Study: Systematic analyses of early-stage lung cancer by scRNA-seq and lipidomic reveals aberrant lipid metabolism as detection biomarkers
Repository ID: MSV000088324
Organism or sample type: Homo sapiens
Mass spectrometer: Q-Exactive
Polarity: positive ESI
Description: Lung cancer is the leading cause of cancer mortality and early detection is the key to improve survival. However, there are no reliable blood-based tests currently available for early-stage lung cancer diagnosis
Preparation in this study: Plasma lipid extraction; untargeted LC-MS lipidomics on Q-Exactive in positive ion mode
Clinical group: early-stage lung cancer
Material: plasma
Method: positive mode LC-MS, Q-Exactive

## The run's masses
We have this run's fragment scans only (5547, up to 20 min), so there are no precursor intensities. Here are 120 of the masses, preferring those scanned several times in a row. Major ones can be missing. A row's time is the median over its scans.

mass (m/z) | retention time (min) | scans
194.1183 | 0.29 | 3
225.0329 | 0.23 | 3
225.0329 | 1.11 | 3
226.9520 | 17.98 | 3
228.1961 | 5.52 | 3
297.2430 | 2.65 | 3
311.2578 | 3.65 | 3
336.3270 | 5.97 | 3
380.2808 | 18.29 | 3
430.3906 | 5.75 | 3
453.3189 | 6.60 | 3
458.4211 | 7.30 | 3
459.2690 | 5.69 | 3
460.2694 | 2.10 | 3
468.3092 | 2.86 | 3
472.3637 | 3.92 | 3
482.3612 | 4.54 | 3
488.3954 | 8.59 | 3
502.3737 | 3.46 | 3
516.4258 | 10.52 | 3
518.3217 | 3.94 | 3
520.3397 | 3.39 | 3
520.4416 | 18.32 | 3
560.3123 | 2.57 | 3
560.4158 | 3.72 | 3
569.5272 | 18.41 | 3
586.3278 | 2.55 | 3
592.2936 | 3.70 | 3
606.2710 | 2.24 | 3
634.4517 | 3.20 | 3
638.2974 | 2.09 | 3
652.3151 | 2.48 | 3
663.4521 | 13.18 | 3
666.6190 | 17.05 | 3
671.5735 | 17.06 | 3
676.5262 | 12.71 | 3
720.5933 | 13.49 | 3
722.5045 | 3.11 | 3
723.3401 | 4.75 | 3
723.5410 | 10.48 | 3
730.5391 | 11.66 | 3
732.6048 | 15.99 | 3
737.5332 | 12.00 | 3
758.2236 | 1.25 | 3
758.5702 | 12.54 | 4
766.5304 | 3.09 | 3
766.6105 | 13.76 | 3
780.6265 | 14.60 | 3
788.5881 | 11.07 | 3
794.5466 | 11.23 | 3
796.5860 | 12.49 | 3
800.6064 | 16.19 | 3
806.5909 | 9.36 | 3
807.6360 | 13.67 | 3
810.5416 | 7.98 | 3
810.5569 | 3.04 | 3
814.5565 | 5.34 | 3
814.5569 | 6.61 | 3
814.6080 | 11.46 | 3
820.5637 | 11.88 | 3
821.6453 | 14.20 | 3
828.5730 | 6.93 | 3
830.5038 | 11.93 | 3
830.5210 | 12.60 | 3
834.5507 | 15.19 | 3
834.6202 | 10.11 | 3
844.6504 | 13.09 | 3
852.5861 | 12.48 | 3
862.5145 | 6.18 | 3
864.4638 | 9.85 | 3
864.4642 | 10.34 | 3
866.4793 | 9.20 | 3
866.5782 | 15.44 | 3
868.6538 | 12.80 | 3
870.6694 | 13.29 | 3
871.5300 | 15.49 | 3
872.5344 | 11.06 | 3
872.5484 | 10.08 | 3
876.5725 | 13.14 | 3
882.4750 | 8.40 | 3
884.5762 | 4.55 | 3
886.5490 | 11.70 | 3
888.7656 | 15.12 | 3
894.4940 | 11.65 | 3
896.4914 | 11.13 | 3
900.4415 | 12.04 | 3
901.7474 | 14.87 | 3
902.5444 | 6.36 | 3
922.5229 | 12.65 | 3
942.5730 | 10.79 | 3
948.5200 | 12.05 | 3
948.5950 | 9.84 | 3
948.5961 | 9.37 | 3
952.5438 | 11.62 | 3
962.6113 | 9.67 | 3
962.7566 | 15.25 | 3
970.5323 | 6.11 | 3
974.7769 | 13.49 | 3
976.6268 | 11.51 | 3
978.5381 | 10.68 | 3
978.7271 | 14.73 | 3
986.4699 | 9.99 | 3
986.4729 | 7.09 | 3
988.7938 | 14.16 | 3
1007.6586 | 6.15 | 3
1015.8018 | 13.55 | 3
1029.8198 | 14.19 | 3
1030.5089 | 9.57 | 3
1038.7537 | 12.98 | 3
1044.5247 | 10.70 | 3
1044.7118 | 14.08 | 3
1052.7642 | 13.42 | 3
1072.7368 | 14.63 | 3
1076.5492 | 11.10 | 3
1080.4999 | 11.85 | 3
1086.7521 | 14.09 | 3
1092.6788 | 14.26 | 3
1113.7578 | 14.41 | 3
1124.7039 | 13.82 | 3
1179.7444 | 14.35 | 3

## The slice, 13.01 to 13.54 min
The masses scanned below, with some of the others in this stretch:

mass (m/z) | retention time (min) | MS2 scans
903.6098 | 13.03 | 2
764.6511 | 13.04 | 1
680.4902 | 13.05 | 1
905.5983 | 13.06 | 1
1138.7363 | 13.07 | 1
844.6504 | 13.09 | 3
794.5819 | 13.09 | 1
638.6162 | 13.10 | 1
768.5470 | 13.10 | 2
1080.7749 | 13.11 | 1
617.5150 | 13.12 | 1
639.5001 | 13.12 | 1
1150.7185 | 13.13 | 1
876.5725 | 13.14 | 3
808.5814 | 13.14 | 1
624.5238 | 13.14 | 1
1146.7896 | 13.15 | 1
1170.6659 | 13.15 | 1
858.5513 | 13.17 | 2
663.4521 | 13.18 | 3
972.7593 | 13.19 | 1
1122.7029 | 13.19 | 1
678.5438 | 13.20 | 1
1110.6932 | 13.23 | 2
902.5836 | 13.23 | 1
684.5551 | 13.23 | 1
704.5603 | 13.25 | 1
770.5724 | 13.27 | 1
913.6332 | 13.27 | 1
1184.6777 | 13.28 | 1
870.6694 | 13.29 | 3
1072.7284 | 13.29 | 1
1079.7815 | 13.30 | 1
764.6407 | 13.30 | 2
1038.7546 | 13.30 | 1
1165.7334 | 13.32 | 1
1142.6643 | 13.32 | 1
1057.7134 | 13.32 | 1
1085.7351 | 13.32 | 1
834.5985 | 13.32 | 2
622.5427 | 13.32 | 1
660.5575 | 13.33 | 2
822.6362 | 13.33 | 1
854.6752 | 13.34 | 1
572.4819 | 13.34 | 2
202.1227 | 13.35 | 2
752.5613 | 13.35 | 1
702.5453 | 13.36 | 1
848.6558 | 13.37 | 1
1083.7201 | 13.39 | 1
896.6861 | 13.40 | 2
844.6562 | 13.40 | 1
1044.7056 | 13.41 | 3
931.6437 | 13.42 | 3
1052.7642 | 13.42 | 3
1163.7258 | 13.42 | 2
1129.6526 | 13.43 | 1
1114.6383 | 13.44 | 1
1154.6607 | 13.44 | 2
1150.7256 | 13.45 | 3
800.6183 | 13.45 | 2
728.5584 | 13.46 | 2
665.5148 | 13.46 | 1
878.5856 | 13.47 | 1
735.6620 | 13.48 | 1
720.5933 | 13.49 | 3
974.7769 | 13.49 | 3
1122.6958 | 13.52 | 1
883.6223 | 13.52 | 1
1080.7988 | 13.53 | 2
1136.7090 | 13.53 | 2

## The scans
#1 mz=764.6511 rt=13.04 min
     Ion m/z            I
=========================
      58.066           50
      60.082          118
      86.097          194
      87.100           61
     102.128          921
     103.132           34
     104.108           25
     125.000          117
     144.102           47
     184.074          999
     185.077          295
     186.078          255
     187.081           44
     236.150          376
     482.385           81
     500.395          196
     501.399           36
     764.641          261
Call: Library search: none. Formula: undetermined. Small ions: 102.128 C6H16N+, 86.097 C5H12N+, 60.082 C3H10N+.

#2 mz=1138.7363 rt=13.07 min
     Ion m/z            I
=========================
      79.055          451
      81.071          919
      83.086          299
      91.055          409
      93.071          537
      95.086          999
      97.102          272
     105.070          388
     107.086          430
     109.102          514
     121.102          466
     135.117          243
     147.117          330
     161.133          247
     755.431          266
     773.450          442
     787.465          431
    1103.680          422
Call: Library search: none. Formula: undetermined. Small ions: 161.133 C12H17+, 147.117 C11H15+, 121.102 C9H13+, 109.102 C8H13+, 107.086 C8H11+, 105.070 C8H9+, 97.102 C7H13+, 95.086 C7H11+, 93.071 C7H9+, 91.055 C7H7+, 83.086 C6H11+, 81.071 C6H9+, 79.055 C6H7+.

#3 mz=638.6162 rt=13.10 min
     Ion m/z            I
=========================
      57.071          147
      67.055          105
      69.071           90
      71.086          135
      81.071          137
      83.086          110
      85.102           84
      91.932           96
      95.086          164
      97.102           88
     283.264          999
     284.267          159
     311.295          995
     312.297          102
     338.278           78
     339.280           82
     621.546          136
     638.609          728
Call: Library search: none. Formula: undetermined. Small ions: 97.102 C7H13+, 95.086 C7H11+, 85.102 C6H13+, 83.086 C6H11+, 81.071 C6H9+, 71.086 C5H11+, 69.071 C5H9+, 67.055 C5H7+, 57.071 C4H9+.

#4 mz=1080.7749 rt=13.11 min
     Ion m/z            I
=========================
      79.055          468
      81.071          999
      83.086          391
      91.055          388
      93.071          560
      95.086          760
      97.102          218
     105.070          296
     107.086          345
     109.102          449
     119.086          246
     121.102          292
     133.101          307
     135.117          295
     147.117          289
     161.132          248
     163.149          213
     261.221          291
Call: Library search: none. Formula: undetermined. Small ions: 163.149 C12H19+, 121.102 C9H13+, 119.086 C9H11+, 109.102 C8H13+, 107.086 C8H11+, 105.070 C8H9+, 97.102 C7H13+, 95.086 C7H11+, 93.071 C7H9+, 91.055 C7H7+, 83.086 C6H11+, 81.071 C6H9+, 79.055 C6H7+.

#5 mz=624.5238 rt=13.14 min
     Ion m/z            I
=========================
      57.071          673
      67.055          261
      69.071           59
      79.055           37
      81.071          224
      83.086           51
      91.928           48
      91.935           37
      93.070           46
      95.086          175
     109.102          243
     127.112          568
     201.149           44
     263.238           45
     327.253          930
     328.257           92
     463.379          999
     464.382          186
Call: Likely formula C37H66O6 ([M+NH4]+, ion C37H70NO6+). Likely class: Glycerolipids.
Annotated peaks: 57.071: C4H9+; 67.055: C5H7+; 69.071: C5H9+; 81.071: C6H9+; 83.086: C6H11+; 93.070: C7H9+; 95.086: C7H11+; 109.102: C8H13+; 127.112: C8H15O+; 201.149: C11H21O3+; 263.238: C18H31O+; 327.253: C19H35O4+; 463.379: C29H51O4+ loss of C8H19NO2

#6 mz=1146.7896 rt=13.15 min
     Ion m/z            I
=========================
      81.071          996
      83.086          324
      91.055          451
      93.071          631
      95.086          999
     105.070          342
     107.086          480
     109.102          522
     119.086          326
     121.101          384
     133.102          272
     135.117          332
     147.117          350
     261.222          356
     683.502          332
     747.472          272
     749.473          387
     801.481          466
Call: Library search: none. Formula: undetermined. Small ions: 133.102 C10H13+, 121.101 C9H13+, 119.086 C9H11+, 109.102 C8H13+, 107.086 C8H11+, 105.070 C8H9+, 95.086 C7H11+, 93.071 C7H9+, 91.055 C7H7+, 83.086 C6H11+, 81.071 C6H9+.

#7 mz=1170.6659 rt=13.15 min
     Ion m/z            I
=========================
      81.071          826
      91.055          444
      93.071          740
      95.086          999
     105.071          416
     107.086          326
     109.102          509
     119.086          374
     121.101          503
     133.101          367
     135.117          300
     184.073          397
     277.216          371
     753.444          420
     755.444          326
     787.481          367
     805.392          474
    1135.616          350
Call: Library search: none. Formula: undetermined. Small ions: 135.117 C10H15+, 133.101 C10H13+, 121.101 C9H13+, 119.086 C9H11+, 109.102 C8H13+, 107.086 C8H11+, 105.071 C8H9+, 95.086 C7H11+, 93.071 C7H9+, 91.055 C7H7+, 81.071 C6H9+.

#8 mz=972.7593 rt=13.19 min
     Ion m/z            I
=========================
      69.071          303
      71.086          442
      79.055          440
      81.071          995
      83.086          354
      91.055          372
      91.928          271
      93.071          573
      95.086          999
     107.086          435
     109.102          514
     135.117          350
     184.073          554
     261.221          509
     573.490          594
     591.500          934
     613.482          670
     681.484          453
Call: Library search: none. Formula: undetermined. Small ions: 109.102 C8H13+, 107.086 C8H11+, 95.086 C7H11+, 93.071 C7H9+, 91.055 C7H7+, 83.086 C6H11+, 81.071 C6H9+, 79.055 C6H7+, 71.086 C5H11+, 69.071 C5H9+.

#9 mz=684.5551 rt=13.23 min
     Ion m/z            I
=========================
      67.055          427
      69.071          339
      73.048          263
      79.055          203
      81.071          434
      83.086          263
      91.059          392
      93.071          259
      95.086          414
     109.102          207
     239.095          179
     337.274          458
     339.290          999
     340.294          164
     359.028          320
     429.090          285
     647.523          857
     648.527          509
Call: [M+NH4]+ of DG 40:7, C43H70O5 (rule-based lipid annotation).
Annotated peaks: 67.055: C5H7+; 69.071: C5H9+; 79.055: C6H7+; 81.071: C6H9+; 83.086: C6H11+; 93.071: C7H9+; 95.086: C7H11+; 109.102: C8H13+; 337.274: C21H37O3+; 339.290: C21H39O3+

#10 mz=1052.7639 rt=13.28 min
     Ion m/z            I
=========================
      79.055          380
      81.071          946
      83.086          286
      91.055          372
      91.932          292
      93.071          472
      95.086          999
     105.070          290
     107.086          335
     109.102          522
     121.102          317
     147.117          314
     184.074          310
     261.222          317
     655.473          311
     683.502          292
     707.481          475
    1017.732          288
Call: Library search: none. Formula: undetermined. Mass differences fit H2O + NH3 to 1017.732. Small ions: 147.117 C11H15+, 121.102 C9H13+, 109.102 C8H13+, 107.086 C8H11+, 105.070 C8H9+, 95.086 C7H11+, 93.071 C7H9+, 91.055 C7H7+, 83.086 C6H11+, 81.071 C6H9+, 79.055 C6H7+.

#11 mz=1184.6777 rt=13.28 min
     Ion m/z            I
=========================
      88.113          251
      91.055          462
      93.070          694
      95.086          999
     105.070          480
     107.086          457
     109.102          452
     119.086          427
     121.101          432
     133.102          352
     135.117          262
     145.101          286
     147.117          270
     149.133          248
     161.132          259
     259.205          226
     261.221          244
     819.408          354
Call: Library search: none. Formula: undetermined. Small ions: 149.133 C11H17+, 135.117 C10H15+, 133.102 C10H13+, 121.101 C9H13+, 119.086 C9H11+, 109.102 C8H13+, 107.086 C8H11+, 105.070 C8H9+, 95.086 C7H11+, 93.070 C7H9+, 91.055 C7H7+, 88.113 C5H14N+.

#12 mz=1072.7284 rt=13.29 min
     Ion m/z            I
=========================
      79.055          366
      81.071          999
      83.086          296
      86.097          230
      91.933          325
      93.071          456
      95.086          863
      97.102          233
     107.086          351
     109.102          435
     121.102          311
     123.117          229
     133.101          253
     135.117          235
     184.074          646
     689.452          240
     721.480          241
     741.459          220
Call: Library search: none. Formula: undetermined. Small ions: 135.117 C10H15+, 133.101 C10H13+, 121.102 C9H13+, 109.102 C8H13+, 107.086 C8H11+, 97.102 C7H13+, 95.086 C7H11+, 93.071 C7H9+, 86.097 C5H12N+, 83.086 C6H11+, 81.071 C6H9+, 79.055 C6H7+.

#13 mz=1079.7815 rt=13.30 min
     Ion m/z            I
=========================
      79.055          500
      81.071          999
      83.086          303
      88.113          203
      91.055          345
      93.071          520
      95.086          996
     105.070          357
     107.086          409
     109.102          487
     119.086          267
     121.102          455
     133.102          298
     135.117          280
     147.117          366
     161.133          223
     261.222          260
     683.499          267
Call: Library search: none. Formula: undetermined. Small ions: 161.133 C12H17+, 135.117 C10H15+, 133.102 C10H13+, 121.102 C9H13+, 119.086 C9H11+, 109.102 C8H13+, 107.086 C8H11+, 105.070 C8H9+, 95.086 C7H11+, 93.071 C7H9+, 91.055 C7H7+, 88.113 C5H14N+, 83.086 C6H11+, 81.071 C6H9+, 79.055 C6H7+.

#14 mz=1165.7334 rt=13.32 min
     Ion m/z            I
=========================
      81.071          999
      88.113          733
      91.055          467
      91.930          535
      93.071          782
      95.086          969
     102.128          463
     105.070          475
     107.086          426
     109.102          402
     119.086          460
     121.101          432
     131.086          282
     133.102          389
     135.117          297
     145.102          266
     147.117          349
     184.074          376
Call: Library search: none. Formula: undetermined. Small ions: 145.102 C11H13+, 133.102 C10H13+, 131.086 C10H11+, 121.101 C9H13+, 119.086 C9H11+, 109.102 C8H13+, 107.086 C8H11+, 105.070 C8H9+, 102.128 C6H16N+, 95.086 C7H11+, 93.071 C7H9+, 91.055 C7H7+, 88.113 C5H14N+, 81.071 C6H9+.

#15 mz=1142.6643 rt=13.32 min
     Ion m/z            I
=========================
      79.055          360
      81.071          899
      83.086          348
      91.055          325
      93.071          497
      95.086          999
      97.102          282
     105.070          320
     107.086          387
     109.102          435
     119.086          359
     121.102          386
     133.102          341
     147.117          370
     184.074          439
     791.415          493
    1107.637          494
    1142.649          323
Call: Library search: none. Formula: undetermined. Mass differences fit H2O + NH3 to 1107.637. Small ions: 133.102 C10H13+, 121.102 C9H13+, 119.086 C9H11+, 109.102 C8H13+, 107.086 C8H11+, 105.070 C8H9+, 97.102 C7H13+, 95.086 C7H11+, 93.071 C7H9+, 91.055 C7H7+, 83.086 C6H11+, 81.071 C6H9+, 79.055 C6H7+.

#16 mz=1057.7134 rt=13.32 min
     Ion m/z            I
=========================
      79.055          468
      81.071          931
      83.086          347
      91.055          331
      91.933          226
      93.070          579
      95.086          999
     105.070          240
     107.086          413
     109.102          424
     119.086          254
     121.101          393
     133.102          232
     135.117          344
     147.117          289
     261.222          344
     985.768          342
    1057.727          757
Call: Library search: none. Formula: undetermined. Small ions: 147.117 C11H15+, 135.117 C10H15+, 133.102 C10H13+, 119.086 C9H11+, 109.102 C8H13+, 107.086 C8H11+, 105.070 C8H9+, 95.086 C7H11+, 93.070 C7H9+, 91.055 C7H7+, 83.086 C6H11+, 81.071 C6H9+, 79.055 C6H7+.

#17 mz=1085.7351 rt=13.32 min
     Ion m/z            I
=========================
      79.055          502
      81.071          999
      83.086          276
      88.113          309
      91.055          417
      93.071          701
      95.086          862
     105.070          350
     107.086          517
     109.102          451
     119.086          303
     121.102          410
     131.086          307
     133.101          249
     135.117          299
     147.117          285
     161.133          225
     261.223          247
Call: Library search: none. Formula: undetermined. Small ions: 161.133 C12H17+, 135.117 C10H15+, 133.101 C10H13+, 131.086 C10H11+, 121.102 C9H13+, 119.086 C9H11+, 109.102 C8H13+, 107.086 C8H11+, 105.070 C8H9+, 95.086 C7H11+, 93.071 C7H9+, 91.055 C7H7+, 88.113 C5H14N+, 83.086 C6H11+, 81.071 C6H9+, 79.055 C6H7+.

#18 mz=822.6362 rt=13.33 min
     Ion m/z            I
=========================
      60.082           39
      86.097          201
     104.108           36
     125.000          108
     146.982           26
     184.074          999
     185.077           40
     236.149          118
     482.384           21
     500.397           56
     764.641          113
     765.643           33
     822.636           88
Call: Probably PC O-40:5, C48H88NO7P, as [M+H]+.
Annotated peaks: 86.097: C5H12N+; 125.000: C2H6O4P+; 822.636: C48H89NO7P+ precursor

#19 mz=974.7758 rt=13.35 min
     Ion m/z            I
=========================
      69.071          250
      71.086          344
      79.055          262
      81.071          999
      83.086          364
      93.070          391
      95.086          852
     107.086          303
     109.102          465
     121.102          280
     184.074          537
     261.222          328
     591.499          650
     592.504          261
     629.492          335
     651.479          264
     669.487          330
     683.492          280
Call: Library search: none. Formula: undetermined. Small ions: 121.102 C9H13+, 109.102 C8H13+, 107.086 C8H11+, 95.086 C7H11+, 93.070 C7H9+, 83.086 C6H11+, 81.071 C6H9+, 79.055 C6H7+, 71.086 C5H11+, 69.071 C5H9+.

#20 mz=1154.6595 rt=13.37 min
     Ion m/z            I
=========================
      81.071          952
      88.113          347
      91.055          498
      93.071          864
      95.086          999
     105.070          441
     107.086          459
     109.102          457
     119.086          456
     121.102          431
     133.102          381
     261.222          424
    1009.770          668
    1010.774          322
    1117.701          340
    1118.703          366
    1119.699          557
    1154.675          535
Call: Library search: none. Formula: undetermined. Small ions: 133.102 C10H13+, 121.102 C9H13+, 119.086 C9H11+, 109.102 C8H13+, 107.086 C8H11+, 105.070 C8H9+, 95.086 C7H11+, 93.071 C7H9+, 91.055 C7H7+, 88.113 C5H14N+, 81.071 C6H9+.

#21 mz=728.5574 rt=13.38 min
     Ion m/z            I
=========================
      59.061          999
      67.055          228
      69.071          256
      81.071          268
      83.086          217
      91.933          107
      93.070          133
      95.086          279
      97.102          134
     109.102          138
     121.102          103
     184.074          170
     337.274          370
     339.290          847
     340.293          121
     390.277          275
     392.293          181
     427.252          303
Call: Composition C41H79NO7P+; not identified further. Likely class: Glycerophospholipids.
Annotated peaks: 67.055: C5H7+; 69.071: C5H9+; 81.071: C6H9+; 83.086: C6H11+; 93.070: C7H9+; 95.086: C7H11+; 97.102: C7H13+; 109.102: C8H13+; 121.102: C9H13+; 337.274: C21H37O3+; 339.290: C21H39O3+; 390.277: C20H41NO4P+; 392.293: C20H43NO4P+

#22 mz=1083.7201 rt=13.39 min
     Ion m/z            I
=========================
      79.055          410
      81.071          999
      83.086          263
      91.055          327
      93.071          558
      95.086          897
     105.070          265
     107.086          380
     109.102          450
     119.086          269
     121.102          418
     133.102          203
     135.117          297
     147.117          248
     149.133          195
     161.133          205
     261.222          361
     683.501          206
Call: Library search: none. Formula: undetermined. Small ions: 161.133 C12H17+, 147.117 C11H15+, 135.117 C10H15+, 133.102 C10H13+, 121.102 C9H13+, 119.086 C9H11+, 109.102 C8H13+, 107.086 C8H11+, 105.070 C8H9+, 95.086 C7H11+, 93.071 C7H9+, 91.055 C7H7+, 83.086 C6H11+, 81.071 C6H9+, 79.055 C6H7+.

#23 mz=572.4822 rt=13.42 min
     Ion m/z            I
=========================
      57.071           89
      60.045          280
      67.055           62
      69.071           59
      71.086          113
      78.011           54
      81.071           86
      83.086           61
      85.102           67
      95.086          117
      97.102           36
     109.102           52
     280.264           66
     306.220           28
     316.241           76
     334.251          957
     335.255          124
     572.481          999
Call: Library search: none. Ranked ion formulas (unconfirmed): C33H67NO4P+ 0.24. Small ions: 109.102 C8H13+, 95.086 C7H11+, 85.102 C6H13+, 83.086 C6H11+, 81.071 C6H9+, 71.086 C5H11+, 69.071 C5H9+, 67.055 C5H7+, 60.045 C2H6NO+, 57.071 C4H9+.

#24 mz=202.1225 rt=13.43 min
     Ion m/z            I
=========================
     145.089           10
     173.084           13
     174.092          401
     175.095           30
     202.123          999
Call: [M+H]+ of C13H15NO; best candidate, uncertain: 6-ethoxy-2,4-dimethylquinoline, CCOc1ccc2nc(C)cc(C)c2c1. Likely class: Quinolines and derivatives.
Candidates for C13H15NO [M+H]+, with the chance of each: 6-ethoxy-2,4-dimethylquinoline, CCOc1ccc2nc(C)cc(C)c2c1: 0.67; something else: 0.33
Annotated peaks: 174.092: C11H12NO+ loss of C2H4; 202.123: C13H16NO+ precursor

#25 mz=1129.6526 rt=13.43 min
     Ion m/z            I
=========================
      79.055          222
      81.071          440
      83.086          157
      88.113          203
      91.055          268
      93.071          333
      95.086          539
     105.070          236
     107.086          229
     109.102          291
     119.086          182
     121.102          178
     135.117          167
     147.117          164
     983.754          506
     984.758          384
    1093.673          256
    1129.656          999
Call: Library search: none. Formula: undetermined. Small ions: 135.117 C10H15+, 121.102 C9H13+, 119.086 C9H11+, 109.102 C8H13+, 107.086 C8H11+, 105.070 C8H9+, 95.086 C7H11+, 93.071 C7H9+, 91.055 C7H7+, 88.113 C5H14N+, 83.086 C6H11+, 81.071 C6H9+, 79.055 C6H7+.

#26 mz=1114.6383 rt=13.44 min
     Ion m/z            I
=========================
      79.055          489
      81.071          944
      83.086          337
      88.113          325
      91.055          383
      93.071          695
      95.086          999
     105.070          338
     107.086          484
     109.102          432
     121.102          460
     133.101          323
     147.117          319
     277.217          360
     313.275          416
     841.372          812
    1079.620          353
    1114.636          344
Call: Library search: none. Formula: undetermined. Small ions: 133.101 C10H13+, 121.102 C9H13+, 109.102 C8H13+, 107.086 C8H11+, 105.070 C8H9+, 95.086 C7H11+, 93.071 C7H9+, 91.055 C7H7+, 88.113 C5H14N+, 83.086 C6H11+, 81.071 C6H9+, 79.055 C6H7+.

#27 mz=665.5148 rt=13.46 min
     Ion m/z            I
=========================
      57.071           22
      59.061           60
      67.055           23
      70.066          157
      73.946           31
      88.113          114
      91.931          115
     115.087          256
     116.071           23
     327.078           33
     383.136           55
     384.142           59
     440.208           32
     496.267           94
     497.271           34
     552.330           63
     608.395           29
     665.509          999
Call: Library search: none. Formula: undetermined. Small ions: 116.071 C5H10NO2+, 115.087 C5H11N2O+, 88.113 C5H14N+, 70.066 C4H8N+, 67.055 C5H7+, 59.061 C2H7N2+, 57.071 C4H9+.

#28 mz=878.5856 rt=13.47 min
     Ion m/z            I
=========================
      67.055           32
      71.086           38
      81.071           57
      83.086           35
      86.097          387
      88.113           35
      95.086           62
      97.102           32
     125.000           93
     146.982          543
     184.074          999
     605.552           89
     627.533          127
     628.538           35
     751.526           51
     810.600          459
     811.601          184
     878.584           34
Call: Tentative composition C47H86NNaO10P+. This ion alone may not settle the call.
Annotated peaks: 81.071: C6H9+; 86.097: C5H12N+; 95.086: C7H11+; 146.982: C2H5NaO4P+; 878.584: C47H86NNaO10P+ precursor

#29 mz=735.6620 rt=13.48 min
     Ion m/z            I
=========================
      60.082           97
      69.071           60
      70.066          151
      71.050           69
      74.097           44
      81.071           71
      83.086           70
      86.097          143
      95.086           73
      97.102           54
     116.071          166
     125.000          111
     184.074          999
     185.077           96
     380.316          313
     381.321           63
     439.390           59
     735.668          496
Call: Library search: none. Formula: undetermined. Small ions: 116.071 C5H10NO2+, 97.102 C7H13+, 95.086 C7H11+, 86.097 C5H12N+, 83.086 C6H11+, 81.071 C6H9+, 70.066 C4H8N+, 69.071 C5H9+, 60.082 C3H10N+.

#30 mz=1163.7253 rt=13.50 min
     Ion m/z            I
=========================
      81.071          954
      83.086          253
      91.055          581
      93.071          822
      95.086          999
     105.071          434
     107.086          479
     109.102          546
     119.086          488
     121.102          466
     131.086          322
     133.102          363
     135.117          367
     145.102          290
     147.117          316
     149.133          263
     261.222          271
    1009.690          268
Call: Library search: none. Formula: undetermined. Small ions: 149.133 C11H17+, 145.102 C11H13+, 135.117 C10H15+, 133.102 C10H13+, 121.102 C9H13+, 119.086 C9H11+, 109.102 C8H13+, 107.086 C8H11+, 105.071 C8H9+, 95.086 C7H11+, 93.071 C7H9+, 91.055 C7H7+, 83.086 C6H11+, 81.071 C6H9+.

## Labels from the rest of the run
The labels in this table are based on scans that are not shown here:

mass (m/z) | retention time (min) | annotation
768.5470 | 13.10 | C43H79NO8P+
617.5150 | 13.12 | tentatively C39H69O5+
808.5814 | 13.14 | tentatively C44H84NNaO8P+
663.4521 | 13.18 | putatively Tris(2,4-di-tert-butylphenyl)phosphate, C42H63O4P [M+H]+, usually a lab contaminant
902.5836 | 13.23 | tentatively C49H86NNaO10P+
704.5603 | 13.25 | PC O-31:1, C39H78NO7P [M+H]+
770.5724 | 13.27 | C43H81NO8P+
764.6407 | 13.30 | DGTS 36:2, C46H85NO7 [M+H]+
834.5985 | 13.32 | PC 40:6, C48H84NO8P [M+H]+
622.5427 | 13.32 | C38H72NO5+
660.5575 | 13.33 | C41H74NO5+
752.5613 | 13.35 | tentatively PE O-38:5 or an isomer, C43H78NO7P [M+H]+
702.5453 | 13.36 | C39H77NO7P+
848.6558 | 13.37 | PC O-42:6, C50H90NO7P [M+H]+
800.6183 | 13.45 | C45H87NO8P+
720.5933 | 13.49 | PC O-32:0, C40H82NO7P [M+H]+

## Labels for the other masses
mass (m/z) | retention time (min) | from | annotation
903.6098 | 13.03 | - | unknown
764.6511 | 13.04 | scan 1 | unknown
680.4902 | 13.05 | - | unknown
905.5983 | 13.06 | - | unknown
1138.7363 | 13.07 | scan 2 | unknown
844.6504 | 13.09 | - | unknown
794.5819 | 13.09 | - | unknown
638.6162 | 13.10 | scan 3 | unknown
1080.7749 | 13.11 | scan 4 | unknown
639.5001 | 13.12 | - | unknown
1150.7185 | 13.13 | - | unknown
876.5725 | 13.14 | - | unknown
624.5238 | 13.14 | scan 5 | probably C37H66O6 [M+NH4]+
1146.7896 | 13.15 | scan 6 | unknown
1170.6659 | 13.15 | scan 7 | unknown
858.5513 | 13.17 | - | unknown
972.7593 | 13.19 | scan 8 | unknown
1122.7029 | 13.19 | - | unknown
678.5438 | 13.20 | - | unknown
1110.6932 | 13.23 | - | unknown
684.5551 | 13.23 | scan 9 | DG 40:7, C43H70O5 [M+NH4]+
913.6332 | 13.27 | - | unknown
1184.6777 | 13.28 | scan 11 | unknown
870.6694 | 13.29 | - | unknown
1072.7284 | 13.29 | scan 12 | unknown
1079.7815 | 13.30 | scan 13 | unknown
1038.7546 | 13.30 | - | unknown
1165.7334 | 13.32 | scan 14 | unknown
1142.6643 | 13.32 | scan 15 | unknown
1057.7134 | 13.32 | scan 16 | unknown
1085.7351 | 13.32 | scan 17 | unknown
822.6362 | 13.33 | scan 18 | likely PC O-40:5, C48H88NO7P [M+H]+
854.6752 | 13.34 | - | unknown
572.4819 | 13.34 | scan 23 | unknown
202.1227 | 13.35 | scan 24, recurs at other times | tentatively 6-ethoxy-2,4-dimethylquinoline, C13H15NO [M+H]+ (perhaps background, or a peak's tail)
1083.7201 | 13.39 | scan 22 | unknown
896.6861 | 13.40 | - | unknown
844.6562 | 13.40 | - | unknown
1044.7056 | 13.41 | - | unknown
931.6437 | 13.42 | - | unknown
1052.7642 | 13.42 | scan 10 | unknown
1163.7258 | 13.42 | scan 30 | unknown
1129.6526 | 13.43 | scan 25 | unknown
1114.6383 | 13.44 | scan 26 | unknown
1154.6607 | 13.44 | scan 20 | unknown
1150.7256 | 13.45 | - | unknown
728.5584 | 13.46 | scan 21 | C41H79NO7P+
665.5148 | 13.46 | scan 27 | unknown
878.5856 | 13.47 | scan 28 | tentatively C47H86NNaO10P+
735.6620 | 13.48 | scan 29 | unknown
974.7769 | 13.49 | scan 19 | unknown
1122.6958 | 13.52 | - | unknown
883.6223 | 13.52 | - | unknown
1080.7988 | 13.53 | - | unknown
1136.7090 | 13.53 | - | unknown